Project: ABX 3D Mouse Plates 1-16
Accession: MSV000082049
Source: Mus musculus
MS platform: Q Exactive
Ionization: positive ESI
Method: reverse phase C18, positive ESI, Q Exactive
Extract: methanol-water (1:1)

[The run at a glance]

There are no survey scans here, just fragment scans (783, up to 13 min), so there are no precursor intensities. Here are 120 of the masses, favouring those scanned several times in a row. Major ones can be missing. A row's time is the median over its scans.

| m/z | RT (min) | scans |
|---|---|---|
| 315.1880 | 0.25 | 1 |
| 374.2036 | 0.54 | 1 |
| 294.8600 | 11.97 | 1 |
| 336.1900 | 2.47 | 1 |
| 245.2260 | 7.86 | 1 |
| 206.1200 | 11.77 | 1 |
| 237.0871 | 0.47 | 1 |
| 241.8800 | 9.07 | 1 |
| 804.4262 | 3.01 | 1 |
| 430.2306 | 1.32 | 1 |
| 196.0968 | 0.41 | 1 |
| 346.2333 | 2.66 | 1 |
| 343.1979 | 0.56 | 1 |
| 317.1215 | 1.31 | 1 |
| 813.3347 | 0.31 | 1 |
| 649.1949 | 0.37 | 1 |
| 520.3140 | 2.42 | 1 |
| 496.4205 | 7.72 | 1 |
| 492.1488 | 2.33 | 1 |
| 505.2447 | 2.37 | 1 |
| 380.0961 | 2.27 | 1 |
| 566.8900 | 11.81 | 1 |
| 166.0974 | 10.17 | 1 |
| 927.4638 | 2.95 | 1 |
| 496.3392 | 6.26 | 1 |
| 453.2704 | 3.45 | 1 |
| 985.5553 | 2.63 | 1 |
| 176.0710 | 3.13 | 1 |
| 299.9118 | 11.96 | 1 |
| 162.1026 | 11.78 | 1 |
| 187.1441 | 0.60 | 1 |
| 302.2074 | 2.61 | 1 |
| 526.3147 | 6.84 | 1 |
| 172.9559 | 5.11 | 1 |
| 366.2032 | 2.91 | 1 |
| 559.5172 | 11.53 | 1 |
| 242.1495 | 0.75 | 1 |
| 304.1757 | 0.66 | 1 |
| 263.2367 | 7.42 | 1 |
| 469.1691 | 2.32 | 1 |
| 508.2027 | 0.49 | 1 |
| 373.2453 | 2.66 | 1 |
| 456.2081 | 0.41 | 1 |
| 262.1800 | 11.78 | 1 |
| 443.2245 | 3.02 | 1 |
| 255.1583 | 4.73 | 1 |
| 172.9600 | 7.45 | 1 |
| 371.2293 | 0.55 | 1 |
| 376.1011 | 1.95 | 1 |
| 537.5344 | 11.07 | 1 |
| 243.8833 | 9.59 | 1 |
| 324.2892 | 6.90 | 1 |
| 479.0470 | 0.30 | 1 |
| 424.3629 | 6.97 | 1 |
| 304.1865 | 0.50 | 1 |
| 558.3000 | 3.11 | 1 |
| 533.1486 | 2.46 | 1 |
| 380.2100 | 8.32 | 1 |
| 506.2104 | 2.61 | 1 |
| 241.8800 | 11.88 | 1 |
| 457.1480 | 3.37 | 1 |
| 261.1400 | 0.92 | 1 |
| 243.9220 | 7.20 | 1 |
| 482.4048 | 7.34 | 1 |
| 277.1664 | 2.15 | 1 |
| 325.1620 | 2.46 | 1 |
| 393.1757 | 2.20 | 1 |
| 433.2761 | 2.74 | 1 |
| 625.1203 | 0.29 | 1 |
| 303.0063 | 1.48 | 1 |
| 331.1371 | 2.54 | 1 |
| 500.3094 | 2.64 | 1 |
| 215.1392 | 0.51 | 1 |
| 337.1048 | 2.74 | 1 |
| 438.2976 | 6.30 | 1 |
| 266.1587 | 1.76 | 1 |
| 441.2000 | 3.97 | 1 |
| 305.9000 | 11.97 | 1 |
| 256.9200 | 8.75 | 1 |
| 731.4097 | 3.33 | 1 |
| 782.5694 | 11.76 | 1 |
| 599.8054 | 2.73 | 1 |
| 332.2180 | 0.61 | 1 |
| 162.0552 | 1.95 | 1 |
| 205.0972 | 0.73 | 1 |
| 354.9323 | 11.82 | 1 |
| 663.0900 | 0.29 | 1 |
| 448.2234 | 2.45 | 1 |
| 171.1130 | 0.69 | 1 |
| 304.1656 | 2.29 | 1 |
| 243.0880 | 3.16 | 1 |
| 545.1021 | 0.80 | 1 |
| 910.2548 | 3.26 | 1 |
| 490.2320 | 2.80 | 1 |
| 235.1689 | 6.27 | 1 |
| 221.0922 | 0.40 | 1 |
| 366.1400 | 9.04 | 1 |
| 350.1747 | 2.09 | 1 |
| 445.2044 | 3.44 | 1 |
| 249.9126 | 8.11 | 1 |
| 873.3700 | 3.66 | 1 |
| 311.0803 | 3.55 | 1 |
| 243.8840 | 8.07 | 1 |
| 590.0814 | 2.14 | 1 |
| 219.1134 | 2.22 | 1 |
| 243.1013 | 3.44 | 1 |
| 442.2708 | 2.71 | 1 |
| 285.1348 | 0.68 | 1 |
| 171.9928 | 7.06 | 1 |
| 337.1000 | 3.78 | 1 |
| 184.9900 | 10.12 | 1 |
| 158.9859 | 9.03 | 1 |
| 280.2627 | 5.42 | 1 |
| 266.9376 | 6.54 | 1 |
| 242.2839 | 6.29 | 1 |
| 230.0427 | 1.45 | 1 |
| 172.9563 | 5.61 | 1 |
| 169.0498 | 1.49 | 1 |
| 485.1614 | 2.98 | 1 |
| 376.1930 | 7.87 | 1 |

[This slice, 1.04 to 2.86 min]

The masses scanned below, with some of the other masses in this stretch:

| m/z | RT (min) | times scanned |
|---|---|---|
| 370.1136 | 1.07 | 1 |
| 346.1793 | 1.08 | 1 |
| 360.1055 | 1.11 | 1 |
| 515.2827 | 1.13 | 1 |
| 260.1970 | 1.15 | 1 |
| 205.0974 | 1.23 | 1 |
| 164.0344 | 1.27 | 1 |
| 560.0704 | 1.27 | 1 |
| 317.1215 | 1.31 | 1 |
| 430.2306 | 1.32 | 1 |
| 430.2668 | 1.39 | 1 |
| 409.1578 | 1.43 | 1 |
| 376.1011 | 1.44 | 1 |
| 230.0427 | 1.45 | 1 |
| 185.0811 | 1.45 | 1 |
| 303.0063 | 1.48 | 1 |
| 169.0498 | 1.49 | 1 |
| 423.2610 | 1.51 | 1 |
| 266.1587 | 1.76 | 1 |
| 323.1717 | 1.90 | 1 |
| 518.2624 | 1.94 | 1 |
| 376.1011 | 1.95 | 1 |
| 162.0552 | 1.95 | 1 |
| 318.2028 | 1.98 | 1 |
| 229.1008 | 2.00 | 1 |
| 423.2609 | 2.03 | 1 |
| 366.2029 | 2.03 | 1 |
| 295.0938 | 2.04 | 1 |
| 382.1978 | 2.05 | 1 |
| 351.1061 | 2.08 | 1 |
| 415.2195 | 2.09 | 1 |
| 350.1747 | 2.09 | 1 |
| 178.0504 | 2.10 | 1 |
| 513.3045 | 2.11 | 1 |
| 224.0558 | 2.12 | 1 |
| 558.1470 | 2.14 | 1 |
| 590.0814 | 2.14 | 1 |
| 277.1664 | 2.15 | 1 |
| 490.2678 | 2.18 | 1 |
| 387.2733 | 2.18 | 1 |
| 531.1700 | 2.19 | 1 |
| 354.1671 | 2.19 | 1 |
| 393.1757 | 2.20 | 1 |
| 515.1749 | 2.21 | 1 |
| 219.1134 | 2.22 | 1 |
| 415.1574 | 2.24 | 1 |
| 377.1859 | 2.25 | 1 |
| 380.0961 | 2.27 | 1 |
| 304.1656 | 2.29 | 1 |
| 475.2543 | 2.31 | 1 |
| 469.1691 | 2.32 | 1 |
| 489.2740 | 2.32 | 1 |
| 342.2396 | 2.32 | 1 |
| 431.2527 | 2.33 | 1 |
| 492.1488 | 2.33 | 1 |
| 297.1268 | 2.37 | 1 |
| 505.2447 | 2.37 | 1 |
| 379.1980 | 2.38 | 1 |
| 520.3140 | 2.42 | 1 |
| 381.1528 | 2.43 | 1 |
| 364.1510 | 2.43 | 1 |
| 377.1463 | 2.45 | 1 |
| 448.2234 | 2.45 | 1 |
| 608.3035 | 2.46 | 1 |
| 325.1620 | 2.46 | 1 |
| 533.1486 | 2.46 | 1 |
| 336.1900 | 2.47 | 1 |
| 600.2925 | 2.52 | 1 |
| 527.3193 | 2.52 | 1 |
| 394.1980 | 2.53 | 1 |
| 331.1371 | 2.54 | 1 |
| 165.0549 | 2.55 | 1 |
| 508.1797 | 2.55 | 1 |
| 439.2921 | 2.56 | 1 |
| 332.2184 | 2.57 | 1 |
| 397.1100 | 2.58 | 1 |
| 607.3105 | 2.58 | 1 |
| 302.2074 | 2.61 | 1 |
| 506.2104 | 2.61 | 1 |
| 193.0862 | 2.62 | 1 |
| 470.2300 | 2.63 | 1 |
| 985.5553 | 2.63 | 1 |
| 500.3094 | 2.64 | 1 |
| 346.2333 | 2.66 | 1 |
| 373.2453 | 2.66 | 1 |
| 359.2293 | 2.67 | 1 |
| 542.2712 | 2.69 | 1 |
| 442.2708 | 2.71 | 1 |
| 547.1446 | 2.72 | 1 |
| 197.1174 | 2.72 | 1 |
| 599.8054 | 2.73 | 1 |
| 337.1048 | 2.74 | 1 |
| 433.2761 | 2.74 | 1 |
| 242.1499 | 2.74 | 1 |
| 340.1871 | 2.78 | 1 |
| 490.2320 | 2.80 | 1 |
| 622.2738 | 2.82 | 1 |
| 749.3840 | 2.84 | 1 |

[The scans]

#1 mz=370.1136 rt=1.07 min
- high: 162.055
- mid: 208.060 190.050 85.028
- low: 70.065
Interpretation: Ion formula C16H20NO9+; adduct and structure open.
Peaks:
- 70.065: C4H8N+
- 85.028: C4H5O2+
- 162.055: C9H8NO2+
- 190.050: C10H8NO3+
- 208.060: C10H10NO4+

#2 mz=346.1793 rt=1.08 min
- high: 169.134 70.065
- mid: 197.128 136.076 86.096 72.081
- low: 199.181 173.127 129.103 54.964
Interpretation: Likely Pro-Val-Met, CSCCC(NC(=O)C(NC(=O)C1CCCN1)C(C)C)C(=O)O or a close isomer (C15H27N3O4S, [M+H]+). Class: Carboxylic acids and derivatives.
Peaks:
- 70.065: C4H8N+
- 72.081: C4H10N+
- 86.096: C5H12N+
- 129.103: C6H13N2O+
- 136.076: C8H10NO+
- 169.134: C9H17N2O+
- 197.128: C10H17N2O2+
- 199.181: C11H23N2O+

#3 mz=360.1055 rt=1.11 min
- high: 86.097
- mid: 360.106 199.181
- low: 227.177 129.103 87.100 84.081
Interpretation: Low-mass fragments fit 129.103 C6H13N2O+, 86.097 C5H12N+. Formula: undetermined. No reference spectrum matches.

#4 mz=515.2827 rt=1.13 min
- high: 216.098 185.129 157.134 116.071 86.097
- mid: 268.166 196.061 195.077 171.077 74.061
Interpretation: Ion C22H39N6O8+, likely [M+H]+ of C22H38N6O8; structure open. Class: Polypeptides.
Candidates for C22H38N6O8 [M+H]+, with the chance of each:
- CC(C)CC(NC(=O)C(C)N)C(=O)NC(C(=O)NC(CC(N)=O)C(=O)N1CCCC1C(=O)O)C(C)O (in silico) 17%
- other 83%
Peaks:
- 74.061: C3H8NO+
- 86.097: C5H12N+
- 116.071: C5H10NO2+
- 157.134: C8H17N2O+
- 171.077: C7H11N2O3+
- 185.129: C9H17N2O2+
- 195.077: C9H11N2O3+
- 196.061: C9H10NO4+
- 216.098: C8H14N3O4+
- 268.166: C13H22N3O3+

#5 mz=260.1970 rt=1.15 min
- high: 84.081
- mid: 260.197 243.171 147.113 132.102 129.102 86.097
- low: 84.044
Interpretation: Neutral formula C12H25N3O3 ([M+H]+); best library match H-Lys-Leu-OH, SMILES CC(C)CC(NC(=O)C(N)CCCCN)C(=O)O. Ambiguous: Lysyl-Isoleucine (CCC(C)C(NC(=O)C(N)CCCCN)C(=O)O) fits too. Class: Organic acids and derivatives > Carboxylic acids and derivatives.
Peaks:
- 84.081: C5H10N+
- 86.097: C5H12N+
- 129.102: C6H13N2O+
- 132.102: C6H14NO2+
- 147.113: C6H15N2O2+
- 243.171: C12H23N2O3+ (NH3 lost)
- 260.197: C12H26N3O3+ precursor

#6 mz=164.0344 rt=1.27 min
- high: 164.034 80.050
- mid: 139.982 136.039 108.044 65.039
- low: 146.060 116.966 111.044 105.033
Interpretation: Ion formula C8H6NO3+; adduct and structure open.
Candidates for C8H5NO3 [M+H]+, with the chance of each:
- O=c1[nH]c2ccccc2oc1=O 15%
- O=C1Oc2ccccc2C1=NO (in silico) 4%
- other 81%
Peaks:
- 65.039: C5H5+ (C3HNO3 lost)
- 80.050: C5H6N+ (C3O3 lost)
- 105.033: C7H5O+ (CHNO2 lost)
- 108.044: C6H6NO+ (C2O2 lost)
- 136.039: C7H6NO2+ (CO lost)
- 164.034: C8H6NO3+ precursor

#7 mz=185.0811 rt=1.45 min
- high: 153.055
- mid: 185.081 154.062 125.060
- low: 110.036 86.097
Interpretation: Level 2: 3,4,5-Trimethoxyphenol | C9H12O4 | [M+H]+ | COc1cc(O)cc(OC)c1OC. Class: Benzenoids / Phenols.
Peaks:
- 125.060: C7H9O2+ (C2H4O2 lost)
- 153.055: C8H9O3+ (CH4O lost)
- 154.062: C8H10O3+•
- 185.081: C9H13O4+ precursor

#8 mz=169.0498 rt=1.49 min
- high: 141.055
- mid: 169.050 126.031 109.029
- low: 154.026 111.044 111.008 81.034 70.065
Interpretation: Ion C8H9O4+, likely [M+H]+ of C8H8O4; structure open.
Peaks:
- 81.034: C5H5O+ (C3H4O3 lost)
- 109.029: C6H5O2+ (C2H4O2 lost)
- 111.008: C5H3O3+ (C3H6O lost)
- 111.044: C6H7O2+ (C2H2O2 lost)
- 126.031: C6H6O3+•
- 141.055: C7H9O3+ (CO lost)
- 169.050: C8H9O4+ precursor

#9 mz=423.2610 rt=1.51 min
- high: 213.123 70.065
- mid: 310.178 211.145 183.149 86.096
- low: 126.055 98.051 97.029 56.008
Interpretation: Ion C21H35N4O5+, likely [M+H]+ of C21H34N4O5; structure open. Class: Polypeptides.
Candidates for C21H34N4O5 [M+H]+, with the chance of each:
- CC(C)CC(N)C(=O)N1CCCC1C(=O)N1CCCC1C(=O)N1CCCC1C(=O)O (in silico) 12%
- CCC(C)C(N)C(=O)N1CCCC1C(=O)N1CCCC1C(=O)N1CCCC1C(=O)O (in silico) 9%
- other 79%
Peaks:
- 70.065: C4H8N+
- 86.096: C5H12N+
- 97.029: C5H5O2+
- 126.055: C6H8NO2+
- 183.149: C10H19N2O+
- 211.145: C11H19N2O2+
- 213.123: C10H17N2O3+

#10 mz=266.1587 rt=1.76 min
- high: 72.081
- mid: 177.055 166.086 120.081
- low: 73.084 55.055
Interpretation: [M+H]+ of C14H20N2O3; a weak lead is Valylphenylalanine, CC(C)C(N)C(=O)NC(Cc1ccccc1)C(=O)O or something close to it. The selected precursor is its M+1 isotope peak.

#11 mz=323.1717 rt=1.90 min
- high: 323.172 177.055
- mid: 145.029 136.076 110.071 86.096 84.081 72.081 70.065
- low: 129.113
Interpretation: Ion C15H23N4O4+, likely [M+H]+ of C15H22N4O4; structure open. Class: Cinnamic acids and derivatives.
Peaks:
- 70.065: C4H8N+
- 72.081: C4H10N+
- 84.081: C5H10N+
- 86.096: C5H12N+
- 110.071: C5H8N3+
- 129.113: C5H13N4+
- 136.076: C8H10NO+
- 145.029: C9H5O2+
- 177.055: C10H9O3+
- 323.172: C15H23N4O4+ precursor

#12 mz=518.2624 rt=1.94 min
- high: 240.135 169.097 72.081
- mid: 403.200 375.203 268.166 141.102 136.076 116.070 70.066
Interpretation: Low-mass fragments fit 136.076 C8H10NO+, 116.070 C5H10NO2+, 72.081 C4H10N+, 70.066 C4H8N+. Formula: undetermined. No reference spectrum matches.

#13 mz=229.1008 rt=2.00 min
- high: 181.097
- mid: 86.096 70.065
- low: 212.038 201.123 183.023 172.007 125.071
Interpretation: Ion C10H17N2O2S+, likely [M+H]+ of C10H16N2O2S; structure open. Class: Carboxylic acids and derivatives.
Candidates for C10H16N2O2S [M+H]+, with the chance of each:
- cyclo(methionylpropyl), CSCCC1NC(=O)C2CCCN2C1=O 49%
- other 51%
Peaks:
- 70.065: C4H8N+
- 86.096: C5H12N+
- 125.071: C6H9N2O+
- 181.097: C9H13N2O2+ (CH4S lost)

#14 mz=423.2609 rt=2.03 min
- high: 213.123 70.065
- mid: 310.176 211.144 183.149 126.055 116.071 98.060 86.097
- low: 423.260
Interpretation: Ion C21H35N4O5+, likely [M+H]+ of C21H34N4O5; structure open. Class: Polypeptides.
Candidates for C21H34N4O5 [M+H]+, with the chance of each:
- CC(C)CC(N)C(=O)N1CCCC1C(=O)N1CCCC1C(=O)N1CCCC1C(=O)O (in silico) 12%
- CCC(C)C(N)C(=O)N1CCCC1C(=O)N1CCCC1C(=O)N1CCCC1C(=O)O (in silico) 9%
- other 79%
Peaks:
- 70.065: C4H8N+
- 86.097: C5H12N+
- 98.060: C5H8NO+
- 116.071: C5H10NO2+
- 126.055: C6H8NO2+
- 183.149: C10H19N2O+
- 211.144: C11H19N2O2+
- 213.123: C10H17N2O3+
- 310.176: C15H24N3O4+
- 423.260: C21H35N4O5+ precursor

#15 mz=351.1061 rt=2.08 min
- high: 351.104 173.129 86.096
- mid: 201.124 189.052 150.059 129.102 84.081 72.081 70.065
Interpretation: Losses from the precursor: C6H10O5 to 189.052. Low-mass fragments fit 173.129 C8H17N2O2+, 86.096 C5H12N+, 84.081 C5H10N+, 72.081 C4H10N+, 70.065 C4H8N+. Candidate ion formulas, none certain: C11H20N4O7P+ 0.18. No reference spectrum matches.

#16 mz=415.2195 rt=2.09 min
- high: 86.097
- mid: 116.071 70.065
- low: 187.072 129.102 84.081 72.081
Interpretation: Ion C18H31N4O7+, likely [M+H]+ of C18H30N4O7; structure open.
Peaks:
- 70.065: C4H8N+
- 72.081: C4H10N+
- 84.081: C5H10N+
- 86.097: C5H12N+
- 116.071: C5H10NO2+
- 129.102: C6H13N2O+
- 187.072: C7H11N2O4+

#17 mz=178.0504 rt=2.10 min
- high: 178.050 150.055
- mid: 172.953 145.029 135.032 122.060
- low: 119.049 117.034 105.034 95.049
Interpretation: Ion formula C9H8NO3+; adduct and structure open.
Peaks:
- 95.049: C6H7O+ (C3HNO2 lost)
- 105.034: C7H5O+ (C2H3NO2 lost)
- 117.034: C8H5O+ (CH3NO2 lost)
- 119.049: C8H7O+ (CHNO2 lost)
- 122.060: C7H8NO+ (C2O2 lost)
- 135.032: C7H5NO2+•
- 150.055: C8H8NO2+ (CO lost)
- 178.050: C9H8NO3+ precursor

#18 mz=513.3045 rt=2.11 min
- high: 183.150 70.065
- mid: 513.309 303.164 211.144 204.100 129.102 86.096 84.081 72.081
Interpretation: Ion C23H41N6O7+, likely [M+H]+ of C23H40N6O7; structure open.
Peaks:
- 70.065: C4H8N+
- 72.081: C4H10N+
- 84.081: C5H10N+
- 86.096: C5H12N+
- 129.102: C6H13N2O+
- 183.150: C10H19N2O+
- 211.144: C11H19N2O2+
- 303.164: C7H23N6O7+
- 513.309: C23H41N6O7+ precursor

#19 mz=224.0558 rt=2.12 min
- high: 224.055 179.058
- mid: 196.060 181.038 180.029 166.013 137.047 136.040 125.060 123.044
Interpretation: Ion formula C10H10NO5+; adduct and structure open.
Peaks:
- 123.044: C7H7O2+
- 125.060: C7H9O2+ (C3HNO3 lost)
- 136.040: C7H6NO2+ (C3H4O3 lost)
- 137.047: C7H7NO2+•
- 166.013: C7H4NO4+ (C3H6O lost)
- 179.058: C9H9NO3+•
- 180.029: C8H6NO4+ (C2H4O lost)
- 181.038: C8H7NO4+•
- 196.060: C9H10NO4+ (CO lost)
- 224.055: C10H10NO5+ precursor

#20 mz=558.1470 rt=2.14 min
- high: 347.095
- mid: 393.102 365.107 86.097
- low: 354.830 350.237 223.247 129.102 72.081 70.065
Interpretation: Ion C21H29NNaO15+, likely [M+Na]+ of C21H29NO15; structure open.
Candidates for C21H29NO15 [M+Na]+, with the chance of each:
- COc1ccc2c(c1)OC(OC1OC(COC3OC(CO)C(O)C(O)C3O)C(O)C(O)C1O)C(=O)N2O (in silico) 7%
- COc1ccc2c(c1)OC(OC1OC(CO)C(OC3OC(CO)C(O)C(O)C3O)C(O)C1O)C(=O)N2O (in silico) 5%
- other 88%
Peaks:
- 70.065: C4H8N+
- 72.081: C4H10N+
- 86.097: C5H12N+
- 347.095: C12H20NaO10+

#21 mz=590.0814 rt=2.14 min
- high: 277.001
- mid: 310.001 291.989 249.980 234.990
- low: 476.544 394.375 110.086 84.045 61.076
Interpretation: Low-mass fragments fit 84.045 C4H6NO+, 61.076 C2H9N2+. Candidate ion formulas, none certain: C22H24NO16S+ 0.34. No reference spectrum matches.

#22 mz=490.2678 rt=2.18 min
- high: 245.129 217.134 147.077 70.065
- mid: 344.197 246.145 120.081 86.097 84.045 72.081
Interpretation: Ion C24H36N5O6+, likely [M+H]+ of C24H35N5O6; structure open. Class: Polypeptides.
Candidates for C24H35N5O6 [M+H]+, with the chance of each:
- CC(C)C(NC(=O)C(Cc1ccccc1)NC(=O)C1CCCN1)C(=O)NC(CCC(N)=O)C(=O)O (in silico) 23%
- other 77%
Peaks:
- 70.065: C4H8N+
- 72.081: C4H10N+
- 84.045: C4H6NO+
- 86.097: C5H12N+
- 120.081: C8H10N+
- 147.077: C5H11N2O3+
- 217.134: C13H17N2O+
- 245.129: C14H17N2O2+
- 246.145: C10H20N3O4+
- 344.197: C19H26N3O3+

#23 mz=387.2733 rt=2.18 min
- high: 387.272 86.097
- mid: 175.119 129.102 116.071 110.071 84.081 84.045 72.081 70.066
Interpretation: Ion C17H35N6O4+, likely [M+H]+ of C17H34N6O4; structure open.
Peaks:
- 70.066: C4H8N+
- 72.081: C4H10N+
- 84.045: C4H6NO+
- 84.081: C5H10N+
- 86.097: C5H12N+
- 110.071: C5H8N3+
- 116.071: C5H10NO2+
- 129.102: C6H13N2O+
- 175.119: C6H15N4O2+
- 387.272: C17H35N6O4+ precursor

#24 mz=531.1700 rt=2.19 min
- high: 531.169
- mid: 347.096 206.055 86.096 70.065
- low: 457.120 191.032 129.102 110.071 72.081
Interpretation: Low-mass fragments fit 110.071 C5H8N3+, 86.096 C5H12N+, 72.081 C4H10N+, 70.065 C4H8N+. Formula: undetermined. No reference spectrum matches.

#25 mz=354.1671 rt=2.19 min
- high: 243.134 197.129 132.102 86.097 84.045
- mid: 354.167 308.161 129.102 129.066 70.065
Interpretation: Ion formula C16H24N3O6+; adduct and structure open.
Peaks:
- 70.065: C4H8N+
- 84.045: C4H6NO+
- 86.097: C5H12N+
- 129.066: C5H9N2O2+
- 129.102: C6H13N2O+
- 132.102: C6H14NO2+
- 197.129: C10H17N2O2+
- 243.134: C11H19N2O4+
- 308.161: C15H22N3O4+ (CH2O2 lost)
- 354.167: C16H24N3O6+ precursor

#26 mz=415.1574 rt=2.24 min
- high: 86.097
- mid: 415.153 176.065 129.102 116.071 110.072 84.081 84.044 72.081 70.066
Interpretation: Low-mass fragments fit 116.071 C5H10NO2+, 86.097 C5H12N+, 84.081 C5H10N+, 84.044 C4H6NO+, 72.081 C4H10N+, 70.066 C4H8N+. Formula: undetermined. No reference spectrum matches.

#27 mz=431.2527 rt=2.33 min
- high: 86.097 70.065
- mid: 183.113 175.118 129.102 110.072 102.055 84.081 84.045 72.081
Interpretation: [M+H]+ of C19H34N4O7; a weak lead is CCC(C)C(N)C(=O)NC(C)C(=O)NC(C(=O)NC(CCC(=O)O)C(=O)O)C(C)C or something close to it.
Peaks:
- 70.065: C4H8N+
- 72.081: C4H10N+
- 84.045: C4H6NO+
- 84.081: C5H10N+
- 86.097: C5H12N+
- 102.055: C4H8NO2+
- 110.072: C5H8N3+
- 129.102: C6H13N2O+
- 175.118: C6H15N4O2+
- 183.113: C9H15N2O2+

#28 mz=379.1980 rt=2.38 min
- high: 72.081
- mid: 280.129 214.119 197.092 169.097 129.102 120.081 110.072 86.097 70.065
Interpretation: [M+H]+ of C18H26N4O5; a weak lead is Val-Asn-Phe, CC(C)C(N)C(=O)NC(CC(N)=O)C(=O)NC(Cc1ccccc1)C(=O)O or something close to it.
Peaks:
- 70.065: C4H8N+
- 72.081: C4H10N+
- 86.097: C5H12N+
- 110.072: C5H8N3+
- 120.081: C8H10N+
- 129.102: C6H13N2O+
- 169.097: C8H13N2O2+
- 197.092: C9H13N2O3+
- 214.119: C9H16N3O3+
- 280.129: C13H18N3O4+ (C5H9NO lost)

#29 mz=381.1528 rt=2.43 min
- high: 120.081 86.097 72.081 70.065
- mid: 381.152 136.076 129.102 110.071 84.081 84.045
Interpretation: Low-mass fragments fit 120.081 C8H10N+, 110.071 C5H8N3+, 86.097 C5H12N+, 84.081 C5H10N+, 84.045 C4H6NO+, 72.081 C4H10N+, 70.065 C4H8N+. Candidate ion formulas, none certain: C15H21N6O6+ 0.15. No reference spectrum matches.

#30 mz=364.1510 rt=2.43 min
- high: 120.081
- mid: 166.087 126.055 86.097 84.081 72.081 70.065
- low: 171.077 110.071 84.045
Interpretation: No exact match. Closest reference: Glu-Val-Phe, CC(C)C(NC(=O)C(N)CCC(=O)O)C(=O)NC(Cc1ccccc1)C(=O)O ([M+H]+ 394.1973), shifted by -30.0470 (-C2H6). Formula C17H21N3O6, [M+H]+. The formula is firmer than the structure.
Peaks:
- 70.065: C4H8N+
- 72.081: C4H10N+
- 84.045: C4H6NO+
- 84.081: C5H10N+
- 86.097: C5H12N+
- 110.071: C5H8N3+
- 120.081: C8H10N+
- 126.055: C6H8NO2+
- 166.087: C9H12NO2+
- 171.077: C7H11N2O3+

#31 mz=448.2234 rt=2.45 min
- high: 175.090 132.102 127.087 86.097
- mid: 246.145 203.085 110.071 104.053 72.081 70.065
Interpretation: Ion C18H34N5O6S+, likely [M+H]+ of C18H33N5O6S; structure open. A better scan would help confirm this.
Peaks:
- 70.065: C4H8N+
- 72.081: C4H10N+
- 86.097: C5H12N+
- 104.053: C4H10NS+
- 110.071: C5H8N3+
- 127.087: C6H11N2O+
- 132.102: C6H14NO2+
- 175.090: C7H15N2OS+
- 246.145: C10H20N3O4+

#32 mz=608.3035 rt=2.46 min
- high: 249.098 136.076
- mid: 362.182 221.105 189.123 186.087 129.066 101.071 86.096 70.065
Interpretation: Low-mass fragments fit 129.066 C5H9N2O2+, 101.071 C4H9N2O+, 86.096 C5H12N+, 70.065 C4H8N+. Formula: undetermined. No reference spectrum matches.

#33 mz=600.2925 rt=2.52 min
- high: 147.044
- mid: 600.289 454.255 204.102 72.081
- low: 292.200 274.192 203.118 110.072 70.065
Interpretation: Tentative composition C31H42N3O9+.
Peaks:
- 70.065: C4H8N+
- 72.081: C4H10N+
- 110.072: C5H8N3+
- 147.044: C9H7O2+
- 203.118: C12H15N2O+
- 204.102: C12H14NO2+
- 274.192: C16H24N3O+
- 454.255: C22H36N3O7+
- 600.289: C31H42N3O9+ precursor

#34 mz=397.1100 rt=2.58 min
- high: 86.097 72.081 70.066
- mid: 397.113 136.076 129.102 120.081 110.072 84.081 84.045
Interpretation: Ion C17H18N4NaO6+, likely [M+Na]+ of C17H18N4O6; structure open. This ion alone may not settle the call.
Peaks:
- 70.066: C4H8N+
- 72.081: C4H10N+
- 84.045: C4H6NO+
- 84.081: C5H10N+
- 86.097: C5H12N+
- 110.072: C5H8N3+
- 120.081: C8H10N+
- 129.102: C6H13N2O+
- 136.076: C8H10NO+
- 397.113: C17H18N4NaO6+ precursor

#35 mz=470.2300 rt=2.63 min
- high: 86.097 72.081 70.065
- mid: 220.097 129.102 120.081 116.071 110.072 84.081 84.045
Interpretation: Ion C25H32N3O6+, likely [M+H]+ of C25H31N3O6; structure open. A better scan would help confirm this.
Candidates for C25H31N3O6 [M+H]+, with the chance of each:
- NCCCCN(CCCNC(=O)C=Cc1ccc(O)c(O)c1)C(=O)C=Cc1ccc(O)c(O)c1 9%
- NCCCCNCCCN(C(=O)C=Cc1ccc(O)c(O)c1)C(=O)C=Cc1ccc(O)c(O)c1 3%
- NCCCN(CCCCNC(=O)C=Cc1ccc(O)c(O)c1)C(=O)C=Cc1ccc(O)c(O)c1 3%
- other 85%
Peaks:
- 70.065: C4H8N+
- 72.081: C4H10N+
- 84.045: C4H6NO+
- 84.081: C5H10N+
- 86.097: C5H12N+
- 110.072: C5H8N3+
- 116.071: C5H10NO2+
- 120.081: C8H10N+
- 129.102: C6H13N2O+
- 220.097: C12H14NO3+

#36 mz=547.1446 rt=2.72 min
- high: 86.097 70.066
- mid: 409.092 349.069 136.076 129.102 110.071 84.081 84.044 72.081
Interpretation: Low-mass fragments fit 129.102 C6H13N2O+, 86.097 C5H12N+, 84.081 C5H10N+, 84.044 C4H6NO+, 72.081 C4H10N+, 70.066 C4H8N+. Formula: undetermined. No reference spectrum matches.

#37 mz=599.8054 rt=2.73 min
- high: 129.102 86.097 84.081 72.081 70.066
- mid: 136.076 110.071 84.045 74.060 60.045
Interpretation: Low-mass fragments fit 86.097 C5H12N+, 84.081 C5H10N+, 84.045 C4H6NO+, 74.060 C3H8NO+, 72.081 C4H10N+, 70.066 C4H8N+, 60.045 C2H6NO+. Formula: undetermined. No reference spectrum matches.

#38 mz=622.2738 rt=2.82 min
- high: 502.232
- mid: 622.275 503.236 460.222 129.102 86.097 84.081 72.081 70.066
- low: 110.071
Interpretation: Tentative composition C31H41N3NaO9+. This ion alone may not settle the call.
Peaks:
- 70.066: C4H8N+
- 72.081: C4H10N+
- 84.081: C5H10N+
- 86.097: C5H12N+
- 110.071: C5H8N3+
- 129.102: C6H13N2O+
- 460.222: C25H31N3NaO4+
- 622.275: C31H41N3NaO9+ precursor

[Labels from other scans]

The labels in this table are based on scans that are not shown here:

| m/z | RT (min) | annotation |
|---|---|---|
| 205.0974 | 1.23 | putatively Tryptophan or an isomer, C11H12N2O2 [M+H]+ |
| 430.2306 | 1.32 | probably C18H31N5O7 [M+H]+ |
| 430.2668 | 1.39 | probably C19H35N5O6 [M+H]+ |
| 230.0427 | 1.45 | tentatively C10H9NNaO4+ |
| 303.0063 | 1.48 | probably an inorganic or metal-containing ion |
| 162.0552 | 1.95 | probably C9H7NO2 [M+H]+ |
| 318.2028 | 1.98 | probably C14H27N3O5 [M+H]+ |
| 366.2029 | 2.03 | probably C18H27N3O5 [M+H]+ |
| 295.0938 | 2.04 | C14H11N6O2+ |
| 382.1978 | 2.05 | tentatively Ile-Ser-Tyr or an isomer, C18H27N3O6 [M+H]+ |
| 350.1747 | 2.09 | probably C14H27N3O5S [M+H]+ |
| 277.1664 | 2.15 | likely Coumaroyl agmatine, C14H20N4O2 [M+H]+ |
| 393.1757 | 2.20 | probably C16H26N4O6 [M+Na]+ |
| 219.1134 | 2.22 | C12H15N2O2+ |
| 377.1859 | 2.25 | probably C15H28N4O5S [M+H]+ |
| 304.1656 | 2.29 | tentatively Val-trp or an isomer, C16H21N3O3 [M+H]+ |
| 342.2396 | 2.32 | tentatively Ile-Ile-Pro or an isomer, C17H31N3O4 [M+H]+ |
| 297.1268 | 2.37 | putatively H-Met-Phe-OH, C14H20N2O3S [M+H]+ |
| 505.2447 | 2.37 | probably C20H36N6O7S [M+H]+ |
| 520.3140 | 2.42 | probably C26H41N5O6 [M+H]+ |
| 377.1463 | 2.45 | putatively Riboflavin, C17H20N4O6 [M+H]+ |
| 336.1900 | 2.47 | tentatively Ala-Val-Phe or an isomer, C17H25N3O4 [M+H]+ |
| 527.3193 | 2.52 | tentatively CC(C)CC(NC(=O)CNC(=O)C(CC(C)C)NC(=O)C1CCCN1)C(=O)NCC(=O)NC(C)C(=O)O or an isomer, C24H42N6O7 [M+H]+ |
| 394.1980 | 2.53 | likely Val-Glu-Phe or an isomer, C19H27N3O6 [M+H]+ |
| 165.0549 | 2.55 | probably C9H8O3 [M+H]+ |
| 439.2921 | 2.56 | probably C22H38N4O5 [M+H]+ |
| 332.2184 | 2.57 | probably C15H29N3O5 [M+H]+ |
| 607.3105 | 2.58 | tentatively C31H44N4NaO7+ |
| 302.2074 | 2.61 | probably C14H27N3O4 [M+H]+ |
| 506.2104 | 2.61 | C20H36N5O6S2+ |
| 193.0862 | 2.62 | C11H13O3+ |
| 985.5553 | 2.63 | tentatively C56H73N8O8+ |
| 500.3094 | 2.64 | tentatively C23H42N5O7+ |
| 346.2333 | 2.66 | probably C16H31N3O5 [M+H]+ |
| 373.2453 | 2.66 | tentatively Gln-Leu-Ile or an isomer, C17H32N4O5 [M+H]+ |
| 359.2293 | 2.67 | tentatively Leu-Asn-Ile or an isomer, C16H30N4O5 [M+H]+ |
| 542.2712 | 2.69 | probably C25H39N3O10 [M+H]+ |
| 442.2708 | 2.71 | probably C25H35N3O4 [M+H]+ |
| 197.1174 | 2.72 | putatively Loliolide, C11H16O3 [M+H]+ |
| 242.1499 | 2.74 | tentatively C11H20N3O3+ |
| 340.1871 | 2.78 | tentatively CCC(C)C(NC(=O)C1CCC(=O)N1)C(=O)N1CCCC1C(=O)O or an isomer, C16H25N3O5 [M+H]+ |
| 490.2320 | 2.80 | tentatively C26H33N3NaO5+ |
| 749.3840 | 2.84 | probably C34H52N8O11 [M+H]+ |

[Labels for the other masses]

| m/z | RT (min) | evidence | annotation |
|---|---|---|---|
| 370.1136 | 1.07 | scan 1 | C16H20NO9+ |
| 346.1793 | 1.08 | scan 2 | likely Pro-Val-Met or an isomer, C15H27N3O4S [M+H]+ |
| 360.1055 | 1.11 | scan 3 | unknown |
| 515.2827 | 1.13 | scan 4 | probably C22H38N6O8 [M+H]+ |
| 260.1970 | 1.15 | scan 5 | putatively H-Lys-Leu-OH or an isomer, C12H25N3O3 [M+H]+ |
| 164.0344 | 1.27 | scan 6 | C8H6NO3+ |
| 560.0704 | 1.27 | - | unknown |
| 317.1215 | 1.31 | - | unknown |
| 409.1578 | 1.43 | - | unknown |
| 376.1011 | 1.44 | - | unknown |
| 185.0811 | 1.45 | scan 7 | putatively 3,4,5-Trimethoxyphenol, C9H12O4 [M+H]+ |
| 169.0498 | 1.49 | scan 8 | probably C8H8O4 [M+H]+ |
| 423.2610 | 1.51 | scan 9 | probably C21H34N4O5 [M+H]+ |
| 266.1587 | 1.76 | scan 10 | perhaps an isotope peak of C14H21N2O3+ |
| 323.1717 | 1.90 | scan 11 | probably C15H22N4O4 [M+H]+ |
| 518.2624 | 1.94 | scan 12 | unknown |
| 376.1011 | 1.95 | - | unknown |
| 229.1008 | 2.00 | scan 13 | probably C10H16N2O2S [M+H]+ |
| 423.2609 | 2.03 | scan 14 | probably C21H34N4O5 [M+H]+ |
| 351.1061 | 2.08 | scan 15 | unknown |
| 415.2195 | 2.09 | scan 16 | probably C18H30N4O7 [M+H]+ |
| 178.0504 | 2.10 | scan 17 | C9H8NO3+ |
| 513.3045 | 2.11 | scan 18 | probably C23H40N6O7 [M+H]+ |
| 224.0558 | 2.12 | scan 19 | C10H10NO5+ |
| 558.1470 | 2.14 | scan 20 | probably C21H29NO15 [M+Na]+ |
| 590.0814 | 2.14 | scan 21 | unknown |
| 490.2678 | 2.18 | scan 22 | probably C24H35N5O6 [M+H]+ |
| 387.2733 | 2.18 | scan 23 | probably C17H34N6O4 [M+H]+ |
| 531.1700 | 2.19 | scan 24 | unknown |
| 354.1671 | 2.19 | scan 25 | C16H24N3O6+ |
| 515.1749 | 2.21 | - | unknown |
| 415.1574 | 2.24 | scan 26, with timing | probably [M+2Na-H]+ of the molecule that gives 393.1757 (C16H26N4O6) |
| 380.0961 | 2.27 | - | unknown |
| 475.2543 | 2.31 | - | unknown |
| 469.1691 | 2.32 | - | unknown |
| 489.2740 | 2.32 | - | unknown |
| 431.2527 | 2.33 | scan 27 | tentatively CCC(C)C(N)C(=O)NC(C)C(=O)NC(C(=O)NC(CCC(=O)O)C(=O)O)C(C)C or an isomer, C19H34N4O7 [M+H]+ |
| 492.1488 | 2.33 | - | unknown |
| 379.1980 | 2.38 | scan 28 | tentatively Val-Asn-Phe or an isomer, C18H26N4O5 [M+H]+ |
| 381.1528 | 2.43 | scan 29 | unknown |
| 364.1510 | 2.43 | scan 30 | probably C17H21N3O6 [M+H]+ |
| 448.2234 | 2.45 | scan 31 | probably C18H33N5O6S [M+H]+ |
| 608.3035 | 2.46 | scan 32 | unknown |
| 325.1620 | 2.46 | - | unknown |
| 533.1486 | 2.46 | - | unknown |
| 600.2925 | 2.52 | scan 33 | tentatively C31H42N3O9+ |
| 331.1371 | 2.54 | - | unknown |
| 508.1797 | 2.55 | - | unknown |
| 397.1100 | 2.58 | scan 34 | probably C17H18N4O6 [M+Na]+ |
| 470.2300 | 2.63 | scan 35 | probably C25H31N3O6 [M+H]+ |
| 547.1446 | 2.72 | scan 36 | unknown |
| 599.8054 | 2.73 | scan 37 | unknown |
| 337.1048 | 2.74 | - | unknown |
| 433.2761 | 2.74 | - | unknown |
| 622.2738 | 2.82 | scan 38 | tentatively C31H41N3NaO9+ |

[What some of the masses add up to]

- At 2.20 min, 2 masses probably come from one molecule, C16H26N4O6: 393.1757 [M+Na]+ and 415.1574 [M+2Na-H]+.